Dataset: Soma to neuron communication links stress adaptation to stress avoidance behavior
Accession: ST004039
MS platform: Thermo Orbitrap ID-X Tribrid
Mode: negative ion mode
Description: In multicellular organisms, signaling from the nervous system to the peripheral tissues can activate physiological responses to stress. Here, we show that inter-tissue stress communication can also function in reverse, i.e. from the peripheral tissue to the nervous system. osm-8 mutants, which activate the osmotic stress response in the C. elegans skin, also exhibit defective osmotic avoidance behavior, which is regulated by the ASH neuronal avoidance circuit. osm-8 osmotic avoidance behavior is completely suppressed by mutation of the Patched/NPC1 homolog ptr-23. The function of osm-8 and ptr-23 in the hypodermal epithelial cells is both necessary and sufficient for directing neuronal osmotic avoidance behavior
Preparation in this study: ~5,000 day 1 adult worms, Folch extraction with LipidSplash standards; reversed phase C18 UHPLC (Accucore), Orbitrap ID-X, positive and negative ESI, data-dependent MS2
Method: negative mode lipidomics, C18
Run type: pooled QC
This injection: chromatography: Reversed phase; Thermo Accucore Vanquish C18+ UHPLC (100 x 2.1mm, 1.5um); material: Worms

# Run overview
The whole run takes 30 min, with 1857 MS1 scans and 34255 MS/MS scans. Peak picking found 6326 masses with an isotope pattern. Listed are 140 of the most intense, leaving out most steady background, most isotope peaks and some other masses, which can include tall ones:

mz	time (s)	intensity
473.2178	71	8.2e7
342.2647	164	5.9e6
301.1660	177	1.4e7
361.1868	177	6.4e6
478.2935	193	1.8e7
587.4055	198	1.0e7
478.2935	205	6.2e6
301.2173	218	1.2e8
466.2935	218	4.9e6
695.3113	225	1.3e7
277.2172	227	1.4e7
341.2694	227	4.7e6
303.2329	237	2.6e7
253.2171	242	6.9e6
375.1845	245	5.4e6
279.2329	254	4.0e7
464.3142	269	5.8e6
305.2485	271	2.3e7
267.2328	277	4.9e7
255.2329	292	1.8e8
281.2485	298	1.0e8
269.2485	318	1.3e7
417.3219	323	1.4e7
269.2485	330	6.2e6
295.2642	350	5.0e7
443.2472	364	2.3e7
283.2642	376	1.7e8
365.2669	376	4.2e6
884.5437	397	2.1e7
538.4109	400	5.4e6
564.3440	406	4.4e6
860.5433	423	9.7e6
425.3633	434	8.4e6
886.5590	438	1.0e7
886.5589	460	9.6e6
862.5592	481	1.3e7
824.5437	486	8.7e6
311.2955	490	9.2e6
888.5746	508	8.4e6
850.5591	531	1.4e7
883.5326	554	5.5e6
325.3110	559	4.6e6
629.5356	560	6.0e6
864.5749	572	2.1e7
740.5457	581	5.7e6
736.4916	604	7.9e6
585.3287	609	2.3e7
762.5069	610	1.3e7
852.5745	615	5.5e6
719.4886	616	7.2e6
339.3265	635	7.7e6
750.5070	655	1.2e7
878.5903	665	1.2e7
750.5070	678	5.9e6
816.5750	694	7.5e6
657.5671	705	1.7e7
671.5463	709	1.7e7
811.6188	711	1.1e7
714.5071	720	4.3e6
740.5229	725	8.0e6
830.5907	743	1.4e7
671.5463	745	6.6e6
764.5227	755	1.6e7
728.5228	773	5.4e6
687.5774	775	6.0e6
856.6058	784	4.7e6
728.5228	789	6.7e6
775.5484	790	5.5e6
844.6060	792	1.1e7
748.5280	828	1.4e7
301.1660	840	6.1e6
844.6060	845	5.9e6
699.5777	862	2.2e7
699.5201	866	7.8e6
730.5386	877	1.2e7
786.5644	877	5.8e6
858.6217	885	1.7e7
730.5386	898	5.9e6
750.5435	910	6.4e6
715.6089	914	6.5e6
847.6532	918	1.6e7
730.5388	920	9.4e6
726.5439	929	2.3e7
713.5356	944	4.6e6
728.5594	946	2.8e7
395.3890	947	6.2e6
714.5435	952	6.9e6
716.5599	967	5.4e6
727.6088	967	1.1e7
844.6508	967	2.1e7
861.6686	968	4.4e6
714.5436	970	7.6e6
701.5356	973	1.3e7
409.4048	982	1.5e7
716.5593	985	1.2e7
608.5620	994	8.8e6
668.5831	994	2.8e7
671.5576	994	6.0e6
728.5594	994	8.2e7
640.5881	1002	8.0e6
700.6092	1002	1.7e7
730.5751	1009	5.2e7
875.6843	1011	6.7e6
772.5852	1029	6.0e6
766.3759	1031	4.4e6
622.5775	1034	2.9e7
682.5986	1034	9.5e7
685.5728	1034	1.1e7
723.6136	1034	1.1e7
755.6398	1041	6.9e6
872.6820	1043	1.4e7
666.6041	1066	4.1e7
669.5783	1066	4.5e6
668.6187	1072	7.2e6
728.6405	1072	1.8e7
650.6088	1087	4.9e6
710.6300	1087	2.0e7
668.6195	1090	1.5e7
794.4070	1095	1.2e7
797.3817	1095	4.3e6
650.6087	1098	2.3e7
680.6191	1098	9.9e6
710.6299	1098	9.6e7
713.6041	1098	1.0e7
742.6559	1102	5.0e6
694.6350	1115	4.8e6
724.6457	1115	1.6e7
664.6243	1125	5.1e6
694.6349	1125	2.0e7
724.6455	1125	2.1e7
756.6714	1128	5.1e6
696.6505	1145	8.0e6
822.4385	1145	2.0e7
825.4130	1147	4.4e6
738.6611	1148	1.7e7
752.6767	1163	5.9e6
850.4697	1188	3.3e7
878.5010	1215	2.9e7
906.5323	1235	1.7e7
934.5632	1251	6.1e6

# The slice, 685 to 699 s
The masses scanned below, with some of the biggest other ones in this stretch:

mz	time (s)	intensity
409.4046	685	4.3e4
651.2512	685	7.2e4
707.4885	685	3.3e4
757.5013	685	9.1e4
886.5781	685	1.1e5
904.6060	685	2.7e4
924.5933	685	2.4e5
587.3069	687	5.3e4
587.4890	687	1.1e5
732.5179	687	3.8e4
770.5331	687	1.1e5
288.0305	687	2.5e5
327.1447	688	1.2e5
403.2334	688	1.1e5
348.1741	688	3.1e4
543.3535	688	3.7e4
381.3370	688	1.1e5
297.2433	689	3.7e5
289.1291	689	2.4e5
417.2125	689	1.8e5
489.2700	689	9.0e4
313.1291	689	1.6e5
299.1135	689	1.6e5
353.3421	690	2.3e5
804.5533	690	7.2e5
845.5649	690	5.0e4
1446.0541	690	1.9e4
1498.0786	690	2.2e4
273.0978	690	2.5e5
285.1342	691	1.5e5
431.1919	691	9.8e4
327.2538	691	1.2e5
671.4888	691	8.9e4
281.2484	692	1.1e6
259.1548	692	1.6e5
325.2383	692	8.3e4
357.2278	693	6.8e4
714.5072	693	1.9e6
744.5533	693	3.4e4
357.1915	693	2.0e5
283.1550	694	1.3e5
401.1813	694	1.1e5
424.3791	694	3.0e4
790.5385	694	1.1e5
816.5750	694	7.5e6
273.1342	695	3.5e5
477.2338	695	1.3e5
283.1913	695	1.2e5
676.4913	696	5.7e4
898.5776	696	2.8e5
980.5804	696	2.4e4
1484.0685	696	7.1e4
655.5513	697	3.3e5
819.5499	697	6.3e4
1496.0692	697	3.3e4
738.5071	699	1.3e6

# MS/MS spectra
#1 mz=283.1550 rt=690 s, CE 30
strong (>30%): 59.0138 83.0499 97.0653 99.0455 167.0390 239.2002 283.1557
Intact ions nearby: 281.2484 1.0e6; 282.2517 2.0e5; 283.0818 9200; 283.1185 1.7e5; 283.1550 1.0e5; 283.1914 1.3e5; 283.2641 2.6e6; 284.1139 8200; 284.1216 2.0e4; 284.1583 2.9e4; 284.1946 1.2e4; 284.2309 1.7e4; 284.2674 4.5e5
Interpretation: Composition C15H23O5-; not identified further. This scan alone may not settle the call. Confidence 0.93. The spectrum may be mixed.
Peak assignments: 283.1557: C15H23O5- (precursor) | 99.0455: C5H7O2- | 97.0653: C6H9O- | 83.0499: C5H7O- | 59.0138: C2H3O2-

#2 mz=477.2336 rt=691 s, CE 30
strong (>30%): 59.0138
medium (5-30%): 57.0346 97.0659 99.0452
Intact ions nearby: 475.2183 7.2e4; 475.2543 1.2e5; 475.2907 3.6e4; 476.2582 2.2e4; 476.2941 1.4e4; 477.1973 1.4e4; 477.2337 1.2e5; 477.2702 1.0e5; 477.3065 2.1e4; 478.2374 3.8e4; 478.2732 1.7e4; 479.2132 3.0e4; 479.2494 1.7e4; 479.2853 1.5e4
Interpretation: Ion formula probably C22H37O11-. Confidence 0.79. The spectrum may be mixed.
Peak assignments: 99.0452: C5H7O2- | 97.0659: C6H9O- | 59.0138: C2H3O2- | 57.0346: C3H5O-

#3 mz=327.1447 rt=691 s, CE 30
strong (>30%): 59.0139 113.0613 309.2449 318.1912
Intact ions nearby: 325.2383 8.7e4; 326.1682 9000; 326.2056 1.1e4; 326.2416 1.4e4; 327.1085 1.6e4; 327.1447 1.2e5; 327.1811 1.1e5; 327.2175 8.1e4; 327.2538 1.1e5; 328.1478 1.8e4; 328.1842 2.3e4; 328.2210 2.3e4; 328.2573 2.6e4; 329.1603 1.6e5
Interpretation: Ion formula probably C16H23O7-. Confidence 0.78. The spectrum may be mixed.
Peak assignments: 113.0613: C6H9O2- | 59.0139: C2H3O2-

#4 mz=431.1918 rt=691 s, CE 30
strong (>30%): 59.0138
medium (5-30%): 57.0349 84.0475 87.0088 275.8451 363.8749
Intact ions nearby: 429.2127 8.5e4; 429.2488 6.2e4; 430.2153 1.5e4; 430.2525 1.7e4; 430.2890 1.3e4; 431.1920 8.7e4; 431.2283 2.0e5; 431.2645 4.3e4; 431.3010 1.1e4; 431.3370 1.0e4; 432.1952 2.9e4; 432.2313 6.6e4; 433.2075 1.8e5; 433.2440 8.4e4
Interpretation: Ion formula probably C20H31O10-. Confidence 0.62. The spectrum may be mixed.
Peak assignments: 87.0088: C3H3O3- | 59.0138: C2H3O2- | 57.0349: C3H5O-

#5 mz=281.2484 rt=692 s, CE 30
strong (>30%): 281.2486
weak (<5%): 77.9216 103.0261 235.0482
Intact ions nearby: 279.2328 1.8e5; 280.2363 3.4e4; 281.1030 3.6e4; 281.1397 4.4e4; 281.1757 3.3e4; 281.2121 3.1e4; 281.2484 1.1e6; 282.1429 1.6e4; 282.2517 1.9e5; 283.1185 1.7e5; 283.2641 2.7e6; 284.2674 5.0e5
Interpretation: Ion formula probably C18H33O2-. May be an in-source fragment.

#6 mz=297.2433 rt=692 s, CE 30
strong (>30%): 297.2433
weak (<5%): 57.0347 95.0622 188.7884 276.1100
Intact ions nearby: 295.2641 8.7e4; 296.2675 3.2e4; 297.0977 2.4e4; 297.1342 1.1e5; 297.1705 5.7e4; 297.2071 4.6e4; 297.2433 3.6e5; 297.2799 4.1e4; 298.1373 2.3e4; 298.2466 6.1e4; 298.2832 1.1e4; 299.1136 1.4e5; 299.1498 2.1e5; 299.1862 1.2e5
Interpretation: Ion formula probably C18H33O3-.

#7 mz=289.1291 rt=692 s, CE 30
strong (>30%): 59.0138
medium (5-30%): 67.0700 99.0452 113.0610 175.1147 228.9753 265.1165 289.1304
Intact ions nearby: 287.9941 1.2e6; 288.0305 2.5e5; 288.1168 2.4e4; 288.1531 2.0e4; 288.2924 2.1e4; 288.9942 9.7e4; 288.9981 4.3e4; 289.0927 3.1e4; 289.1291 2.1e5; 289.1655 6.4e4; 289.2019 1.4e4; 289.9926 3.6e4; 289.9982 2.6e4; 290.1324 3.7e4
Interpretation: Ion formula probably C13H21O7-. Confidence 0.80. The spectrum may be mixed.
Peak assignments: 289.1304: C13H21O7- (precursor) | 113.0610: C6H9O2- | 99.0452: C5H7O2- | 59.0138: C2H3O2-

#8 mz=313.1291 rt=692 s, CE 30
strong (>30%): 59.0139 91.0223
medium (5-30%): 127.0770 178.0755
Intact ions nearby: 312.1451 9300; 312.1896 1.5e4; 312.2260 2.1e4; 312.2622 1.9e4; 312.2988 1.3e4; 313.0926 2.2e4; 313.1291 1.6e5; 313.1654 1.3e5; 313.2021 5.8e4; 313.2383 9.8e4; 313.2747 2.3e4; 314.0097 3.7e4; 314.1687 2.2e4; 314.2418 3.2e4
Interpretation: Ion formula probably C15H21O7-. Confidence 0.69. The spectrum may be mixed.
Peak assignments: 127.0770: C7H11O2- | 59.0139: C2H3O2-

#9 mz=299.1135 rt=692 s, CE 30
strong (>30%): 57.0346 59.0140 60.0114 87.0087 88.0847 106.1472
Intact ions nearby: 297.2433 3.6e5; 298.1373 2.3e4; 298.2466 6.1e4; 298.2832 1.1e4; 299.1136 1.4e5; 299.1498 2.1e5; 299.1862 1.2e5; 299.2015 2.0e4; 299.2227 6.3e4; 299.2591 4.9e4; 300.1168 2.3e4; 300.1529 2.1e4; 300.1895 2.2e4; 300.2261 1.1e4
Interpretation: Ion formula probably C14H19O7-. Confidence 0.59. The spectrum may be mixed.
Peak assignments: 87.0087: C3H3O3- | 59.0140: C2H3O2- | 57.0346: C3H5O-

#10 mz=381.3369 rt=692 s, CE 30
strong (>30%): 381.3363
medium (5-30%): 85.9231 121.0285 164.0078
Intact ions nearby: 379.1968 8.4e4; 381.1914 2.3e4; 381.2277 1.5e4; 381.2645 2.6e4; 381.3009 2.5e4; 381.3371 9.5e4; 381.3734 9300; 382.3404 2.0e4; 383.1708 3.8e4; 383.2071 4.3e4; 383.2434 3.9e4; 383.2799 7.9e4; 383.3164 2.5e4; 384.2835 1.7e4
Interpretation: Ion formula probably C24H45O3-. This scan alone may not settle the call. The spectrum may be mixed.

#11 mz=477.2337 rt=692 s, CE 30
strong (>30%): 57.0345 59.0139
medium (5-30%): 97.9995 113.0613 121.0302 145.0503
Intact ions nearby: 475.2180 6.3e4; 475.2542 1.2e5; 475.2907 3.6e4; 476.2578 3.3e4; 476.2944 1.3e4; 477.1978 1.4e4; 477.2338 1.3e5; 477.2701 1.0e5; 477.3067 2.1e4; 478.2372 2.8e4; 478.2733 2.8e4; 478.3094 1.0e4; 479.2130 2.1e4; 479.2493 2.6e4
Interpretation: Composition C22H37O11-; not identified further. This scan alone may not settle the call. Confidence 0.94. The spectrum may be mixed.
Peak assignments: 145.0503: C6H9O4- | 121.0302: C7H5O2- | 113.0613: C6H9O2- | 59.0139: C2H3O2- | 57.0345: C3H5O-

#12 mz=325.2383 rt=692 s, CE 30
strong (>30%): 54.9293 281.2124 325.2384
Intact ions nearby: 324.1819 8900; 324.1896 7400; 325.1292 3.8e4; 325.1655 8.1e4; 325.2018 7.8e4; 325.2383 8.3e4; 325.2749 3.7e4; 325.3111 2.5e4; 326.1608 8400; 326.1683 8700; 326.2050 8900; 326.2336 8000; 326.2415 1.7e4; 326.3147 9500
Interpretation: Ion formula probably C19H33O4-. This scan alone may not settle the call. Confidence 0.83. The spectrum may be mixed.
Peak assignments: 325.2384: C19H33O4- (precursor) | 281.2124: C17H29O3-

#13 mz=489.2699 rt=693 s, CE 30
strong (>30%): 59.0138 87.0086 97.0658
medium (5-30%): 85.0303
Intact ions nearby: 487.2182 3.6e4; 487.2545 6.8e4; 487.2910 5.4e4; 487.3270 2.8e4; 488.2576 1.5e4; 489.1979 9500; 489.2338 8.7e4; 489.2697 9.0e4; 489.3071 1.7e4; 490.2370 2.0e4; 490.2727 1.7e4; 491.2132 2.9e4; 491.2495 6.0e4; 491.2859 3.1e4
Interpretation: Ion formula probably C24H41O10-. Confidence 0.71. The spectrum may be mixed.
Peak assignments: 97.0658: C6H9O- | 87.0086: C3H3O3- | 85.0303: C4H5O2- | 59.0138: C2H3O2-

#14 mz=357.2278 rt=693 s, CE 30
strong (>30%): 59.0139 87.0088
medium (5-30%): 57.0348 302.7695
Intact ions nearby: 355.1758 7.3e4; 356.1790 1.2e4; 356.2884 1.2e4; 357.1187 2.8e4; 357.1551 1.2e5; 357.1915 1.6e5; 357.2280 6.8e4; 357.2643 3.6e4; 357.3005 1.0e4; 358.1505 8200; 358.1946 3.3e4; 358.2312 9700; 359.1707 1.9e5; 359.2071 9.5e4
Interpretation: Composition C19H33O6-; not identified further. Confidence 0.94.
Peak assignments: 87.0088: C3H3O3- | 59.0139: C2H3O2- | 57.0348: C3H5O-

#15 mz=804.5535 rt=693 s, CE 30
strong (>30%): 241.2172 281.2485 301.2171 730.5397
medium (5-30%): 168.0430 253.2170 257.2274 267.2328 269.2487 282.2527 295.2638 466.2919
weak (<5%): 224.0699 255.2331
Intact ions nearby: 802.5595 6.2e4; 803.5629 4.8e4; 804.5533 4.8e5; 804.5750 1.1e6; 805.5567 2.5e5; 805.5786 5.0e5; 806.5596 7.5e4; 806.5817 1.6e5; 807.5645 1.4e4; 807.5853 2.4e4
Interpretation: Likely formula C46H80NO8P ([M-H]-, ion C46H79NO8P-). Confidence 0.96. Class: Glycerophospholipids.
Peak assignments: 301.2171: C20H29O2- | 295.2638: C19H35O2- | 281.2485: C18H33O2- | 269.2487: C17H33O2- | 267.2328: C17H31O2- | 257.2274: C19H29- | 255.2331: C16H31O2- | 253.2170: C16H29O2- | 241.2172: C15H29O2- | 168.0430: C4H11NO4P-

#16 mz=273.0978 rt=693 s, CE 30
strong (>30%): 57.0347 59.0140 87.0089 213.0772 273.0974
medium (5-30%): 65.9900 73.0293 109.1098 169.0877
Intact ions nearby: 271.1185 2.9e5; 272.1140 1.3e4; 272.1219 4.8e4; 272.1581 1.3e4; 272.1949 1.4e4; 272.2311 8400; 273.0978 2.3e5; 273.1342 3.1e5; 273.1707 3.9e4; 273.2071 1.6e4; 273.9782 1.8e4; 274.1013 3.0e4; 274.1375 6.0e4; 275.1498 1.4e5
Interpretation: Composition C12H17O7-; not identified further. Confidence 0.99.
Peak assignments: 273.0974: C12H17O7- (precursor) | 213.0772: C10H13O5- | 169.0877: C9H13O3- | 87.0089: C3H3O3- | 73.0293: C3H5O2- | 59.0140: C2H3O2- | 57.0347: C3H5O-

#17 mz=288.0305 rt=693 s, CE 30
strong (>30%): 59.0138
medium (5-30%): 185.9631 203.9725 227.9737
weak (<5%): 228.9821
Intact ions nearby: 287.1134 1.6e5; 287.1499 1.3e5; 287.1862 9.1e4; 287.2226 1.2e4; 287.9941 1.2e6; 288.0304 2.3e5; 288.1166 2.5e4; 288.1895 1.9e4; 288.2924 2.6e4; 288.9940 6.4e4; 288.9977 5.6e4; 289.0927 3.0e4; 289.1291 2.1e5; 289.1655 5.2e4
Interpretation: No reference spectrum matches. Candidate ion formulas, none certain: C11H12Cl2N3O2-, score 0.15. The spectrum may be mixed.

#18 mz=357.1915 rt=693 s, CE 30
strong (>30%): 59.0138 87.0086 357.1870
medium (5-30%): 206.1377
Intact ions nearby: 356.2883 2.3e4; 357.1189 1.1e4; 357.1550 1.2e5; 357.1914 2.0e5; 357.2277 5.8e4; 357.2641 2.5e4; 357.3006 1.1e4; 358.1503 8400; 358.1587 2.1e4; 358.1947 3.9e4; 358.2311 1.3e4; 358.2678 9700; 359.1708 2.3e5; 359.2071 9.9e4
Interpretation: Composition C18H29O7-; not identified further. Confidence 0.94.
Peak assignments: 87.0086: C3H3O3- | 59.0138: C2H3O2-

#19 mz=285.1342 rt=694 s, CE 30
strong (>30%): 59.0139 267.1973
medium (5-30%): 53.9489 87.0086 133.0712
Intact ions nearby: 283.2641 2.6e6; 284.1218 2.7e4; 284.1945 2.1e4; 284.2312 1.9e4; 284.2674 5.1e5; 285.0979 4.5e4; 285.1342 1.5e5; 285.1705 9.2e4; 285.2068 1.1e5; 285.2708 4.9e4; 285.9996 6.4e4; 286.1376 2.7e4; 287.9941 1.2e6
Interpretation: Composition C14H21O6-; not identified further. Confidence 0.91.
Peak assignments: 87.0086: C3H3O3- | 59.0139: C2H3O2-

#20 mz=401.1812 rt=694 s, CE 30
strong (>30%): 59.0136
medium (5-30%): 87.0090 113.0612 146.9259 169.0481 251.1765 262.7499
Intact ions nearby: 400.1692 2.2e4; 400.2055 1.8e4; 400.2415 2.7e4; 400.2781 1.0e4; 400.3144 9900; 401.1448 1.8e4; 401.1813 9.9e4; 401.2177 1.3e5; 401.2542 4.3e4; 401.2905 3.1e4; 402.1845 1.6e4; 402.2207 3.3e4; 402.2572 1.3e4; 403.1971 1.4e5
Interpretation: Composition C19H29O9-; not identified further. Confidence 0.98.
Peak assignments: 113.0612: C6H9O2- | 87.0090: C3H3O3- | 59.0136: C2H3O2-

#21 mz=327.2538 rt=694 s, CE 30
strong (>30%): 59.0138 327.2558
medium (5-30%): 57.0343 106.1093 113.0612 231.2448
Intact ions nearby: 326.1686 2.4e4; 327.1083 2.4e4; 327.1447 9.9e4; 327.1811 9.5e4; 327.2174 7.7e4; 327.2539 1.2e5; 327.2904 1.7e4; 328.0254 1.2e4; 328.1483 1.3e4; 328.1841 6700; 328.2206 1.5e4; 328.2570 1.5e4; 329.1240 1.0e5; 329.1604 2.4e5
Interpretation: Composition C19H35O4-; not identified further. Confidence 0.99.
Peak assignments: 327.2558: C19H35O4- (precursor) | 113.0612: C6H9O2- | 59.0138: C2H3O2- | 57.0343: C3H5O-

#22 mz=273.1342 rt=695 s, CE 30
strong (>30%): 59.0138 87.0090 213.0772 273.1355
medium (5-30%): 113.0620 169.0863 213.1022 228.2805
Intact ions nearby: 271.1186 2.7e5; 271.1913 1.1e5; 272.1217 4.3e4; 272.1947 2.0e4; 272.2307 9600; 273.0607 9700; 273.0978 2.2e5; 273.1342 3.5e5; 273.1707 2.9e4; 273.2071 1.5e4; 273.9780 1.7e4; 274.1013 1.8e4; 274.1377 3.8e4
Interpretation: Composition C13H21O6-; not identified further. Confidence 1.00.
Peak assignments: 273.1355: C13H21O6- (precursor) | 213.0772: C10H13O5- | 169.0863: C9H13O3- | 87.0090: C3H3O3- | 59.0138: C2H3O2-

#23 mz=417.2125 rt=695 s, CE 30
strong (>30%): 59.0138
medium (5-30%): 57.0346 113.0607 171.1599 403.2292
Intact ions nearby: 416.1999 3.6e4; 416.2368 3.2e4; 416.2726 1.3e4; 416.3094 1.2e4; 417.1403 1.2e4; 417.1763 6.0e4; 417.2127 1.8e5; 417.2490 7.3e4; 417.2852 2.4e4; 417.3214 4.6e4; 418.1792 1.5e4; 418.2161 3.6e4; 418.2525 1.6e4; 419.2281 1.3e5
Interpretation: Composition C20H33O9-; not identified further. Confidence 0.90.
Peak assignments: 113.0607: C6H9O2- | 59.0138: C2H3O2- | 57.0346: C3H5O-

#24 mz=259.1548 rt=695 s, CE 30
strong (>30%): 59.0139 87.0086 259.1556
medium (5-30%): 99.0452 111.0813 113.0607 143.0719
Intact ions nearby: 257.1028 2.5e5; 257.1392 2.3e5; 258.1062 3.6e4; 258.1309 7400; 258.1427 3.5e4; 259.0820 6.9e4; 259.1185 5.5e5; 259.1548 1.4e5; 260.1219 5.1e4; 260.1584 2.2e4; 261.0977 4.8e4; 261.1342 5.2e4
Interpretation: Composition C13H23O5-; not identified further. Confidence 1.00.
Peak assignments: 259.1556: C13H23O5- (precursor) | 143.0719: C7H11O3- | 113.0607: C6H9O2- | 111.0813: C7H11O- | 99.0452: C5H7O2- | 87.0086: C3H3O3- | 59.0139: C2H3O2-

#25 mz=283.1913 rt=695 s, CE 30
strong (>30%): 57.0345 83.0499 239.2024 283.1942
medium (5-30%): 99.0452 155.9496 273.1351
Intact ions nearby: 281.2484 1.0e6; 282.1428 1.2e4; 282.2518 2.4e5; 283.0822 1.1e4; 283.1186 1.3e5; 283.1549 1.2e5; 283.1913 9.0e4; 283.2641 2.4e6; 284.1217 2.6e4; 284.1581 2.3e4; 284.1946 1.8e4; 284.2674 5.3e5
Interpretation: Composition C16H27O4-; not identified further. Confidence 0.99.
Peak assignments: 283.1942: C16H27O4- (precursor) | 239.2024: C15H27O2- | 99.0452: C5H7O2- | 83.0499: C5H7O- | 57.0345: C3H5O-

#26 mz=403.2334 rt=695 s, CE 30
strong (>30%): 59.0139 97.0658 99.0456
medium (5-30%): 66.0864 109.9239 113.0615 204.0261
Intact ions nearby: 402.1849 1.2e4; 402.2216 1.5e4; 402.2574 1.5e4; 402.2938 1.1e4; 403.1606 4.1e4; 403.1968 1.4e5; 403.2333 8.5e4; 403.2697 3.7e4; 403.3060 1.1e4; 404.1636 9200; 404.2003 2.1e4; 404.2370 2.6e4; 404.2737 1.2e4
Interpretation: Composition C20H35O8-; not identified further. Confidence 0.98.
Peak assignments: 113.0615: C6H9O2- | 99.0456: C5H7O2- | 97.0658: C6H9O- | 59.0139: C2H3O2-

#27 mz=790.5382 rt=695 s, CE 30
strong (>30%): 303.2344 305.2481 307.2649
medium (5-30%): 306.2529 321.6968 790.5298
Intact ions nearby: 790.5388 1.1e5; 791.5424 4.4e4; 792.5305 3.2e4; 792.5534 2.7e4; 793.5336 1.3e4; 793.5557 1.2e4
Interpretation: Likely formula C45H78NO8P ([M-H]-, ion C45H77NO8P-). Confidence 0.99. Class: Glycerophospholipids.
Peak assignments: 790.5298: C45H77NO8P- (precursor) | 307.2649: C20H35O2- | 305.2481: C20H33O2-

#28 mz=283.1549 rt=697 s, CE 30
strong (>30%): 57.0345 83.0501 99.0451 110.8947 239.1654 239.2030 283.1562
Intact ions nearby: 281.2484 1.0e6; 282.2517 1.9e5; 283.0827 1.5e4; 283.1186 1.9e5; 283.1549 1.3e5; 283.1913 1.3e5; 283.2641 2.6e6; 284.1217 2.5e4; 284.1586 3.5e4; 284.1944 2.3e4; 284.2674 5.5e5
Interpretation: Composition C15H23O5-; not identified further. Confidence 1.00.
Peak assignments: 283.1562: C15H23O5- (precursor) | 239.1654: C14H23O3- | 99.0451: C5H7O2- | 83.0501: C5H7O- | 57.0345: C3H5O-

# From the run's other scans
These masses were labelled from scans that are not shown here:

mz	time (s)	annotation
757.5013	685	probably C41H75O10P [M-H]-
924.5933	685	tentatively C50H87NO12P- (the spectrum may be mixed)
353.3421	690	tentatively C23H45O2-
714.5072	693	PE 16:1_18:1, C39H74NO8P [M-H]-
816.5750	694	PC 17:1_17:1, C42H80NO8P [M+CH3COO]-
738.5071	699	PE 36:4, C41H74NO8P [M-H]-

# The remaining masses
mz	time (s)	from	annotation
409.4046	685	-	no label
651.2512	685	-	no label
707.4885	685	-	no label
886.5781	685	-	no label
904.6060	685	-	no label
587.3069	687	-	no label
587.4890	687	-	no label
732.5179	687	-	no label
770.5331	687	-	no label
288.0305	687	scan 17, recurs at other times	no label (perhaps background, or a peak's tail)
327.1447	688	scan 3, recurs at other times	tentatively C16H23O7- (the spectrum may be mixed) (perhaps background, or a peak's tail)
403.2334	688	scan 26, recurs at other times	C20H35O8- (perhaps background, or a peak's tail)
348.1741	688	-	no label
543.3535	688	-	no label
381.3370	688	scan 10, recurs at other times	tentatively C24H45O3- (the spectrum may be mixed) (perhaps background, or a peak's tail)
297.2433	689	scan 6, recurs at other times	tentatively C18H33O3- (perhaps background, or a peak's tail)
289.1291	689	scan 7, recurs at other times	tentatively C13H21O7- (the spectrum may be mixed) (perhaps background, or a peak's tail)
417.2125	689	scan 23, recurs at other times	C20H33O9- (perhaps background, or a peak's tail)
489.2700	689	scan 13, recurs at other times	tentatively C24H41O10- (the spectrum may be mixed) (perhaps background, or a peak's tail)
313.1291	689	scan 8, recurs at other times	tentatively C15H21O7- (the spectrum may be mixed) (perhaps background, or a peak's tail)
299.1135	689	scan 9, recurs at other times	tentatively C14H19O7- (the spectrum may be mixed) (perhaps background, or a peak's tail)
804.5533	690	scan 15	probably C46H80NO8P [M-H]-
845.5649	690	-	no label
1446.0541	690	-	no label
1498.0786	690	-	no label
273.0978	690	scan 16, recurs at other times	C12H17O7- (perhaps background, or a peak's tail)
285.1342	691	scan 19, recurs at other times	C14H21O6- (perhaps background, or a peak's tail)
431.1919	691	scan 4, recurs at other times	tentatively C20H31O10- (the spectrum may be mixed) (perhaps background, or a peak's tail)
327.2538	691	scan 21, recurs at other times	C19H35O4- (perhaps background, or a peak's tail)
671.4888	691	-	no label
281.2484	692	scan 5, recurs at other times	tentatively C18H33O2- (perhaps background, or a peak's tail)
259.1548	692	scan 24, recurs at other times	C13H23O5- (perhaps background, or a peak's tail)
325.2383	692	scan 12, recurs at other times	tentatively C19H33O4- (the spectrum may be mixed) (perhaps background, or a peak's tail)
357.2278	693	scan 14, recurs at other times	C19H33O6- (perhaps background, or a peak's tail)
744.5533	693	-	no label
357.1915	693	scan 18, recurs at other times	C18H29O7- (perhaps background, or a peak's tail)
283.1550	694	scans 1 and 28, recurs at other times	probably C15H23O5- (the spectrum may be mixed) (perhaps background, or a peak's tail)
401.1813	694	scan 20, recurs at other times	C19H29O9- (perhaps background, or a peak's tail)
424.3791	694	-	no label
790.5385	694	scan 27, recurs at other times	probably C45H78NO8P [M-H]- (perhaps background, or a peak's tail)
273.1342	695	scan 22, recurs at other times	C13H21O6- (perhaps background, or a peak's tail)
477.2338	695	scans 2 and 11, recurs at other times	tentatively C22H37O11- (the spectrum may be mixed) (perhaps background, or a peak's tail)
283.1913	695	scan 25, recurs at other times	C16H27O4- (perhaps background, or a peak's tail)
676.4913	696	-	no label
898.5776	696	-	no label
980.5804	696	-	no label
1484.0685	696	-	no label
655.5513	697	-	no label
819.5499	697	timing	probably [M+NO3]- of the molecule that gives 816.5750 (PC 17:1_17:1)
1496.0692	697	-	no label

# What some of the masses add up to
- At 694 s, 2 masses probably come from one molecule, PC 17:1_17:1 (C42H80NO8P): 816.5750 [M+CH3COO]- and 819.5499 [M+NO3]-.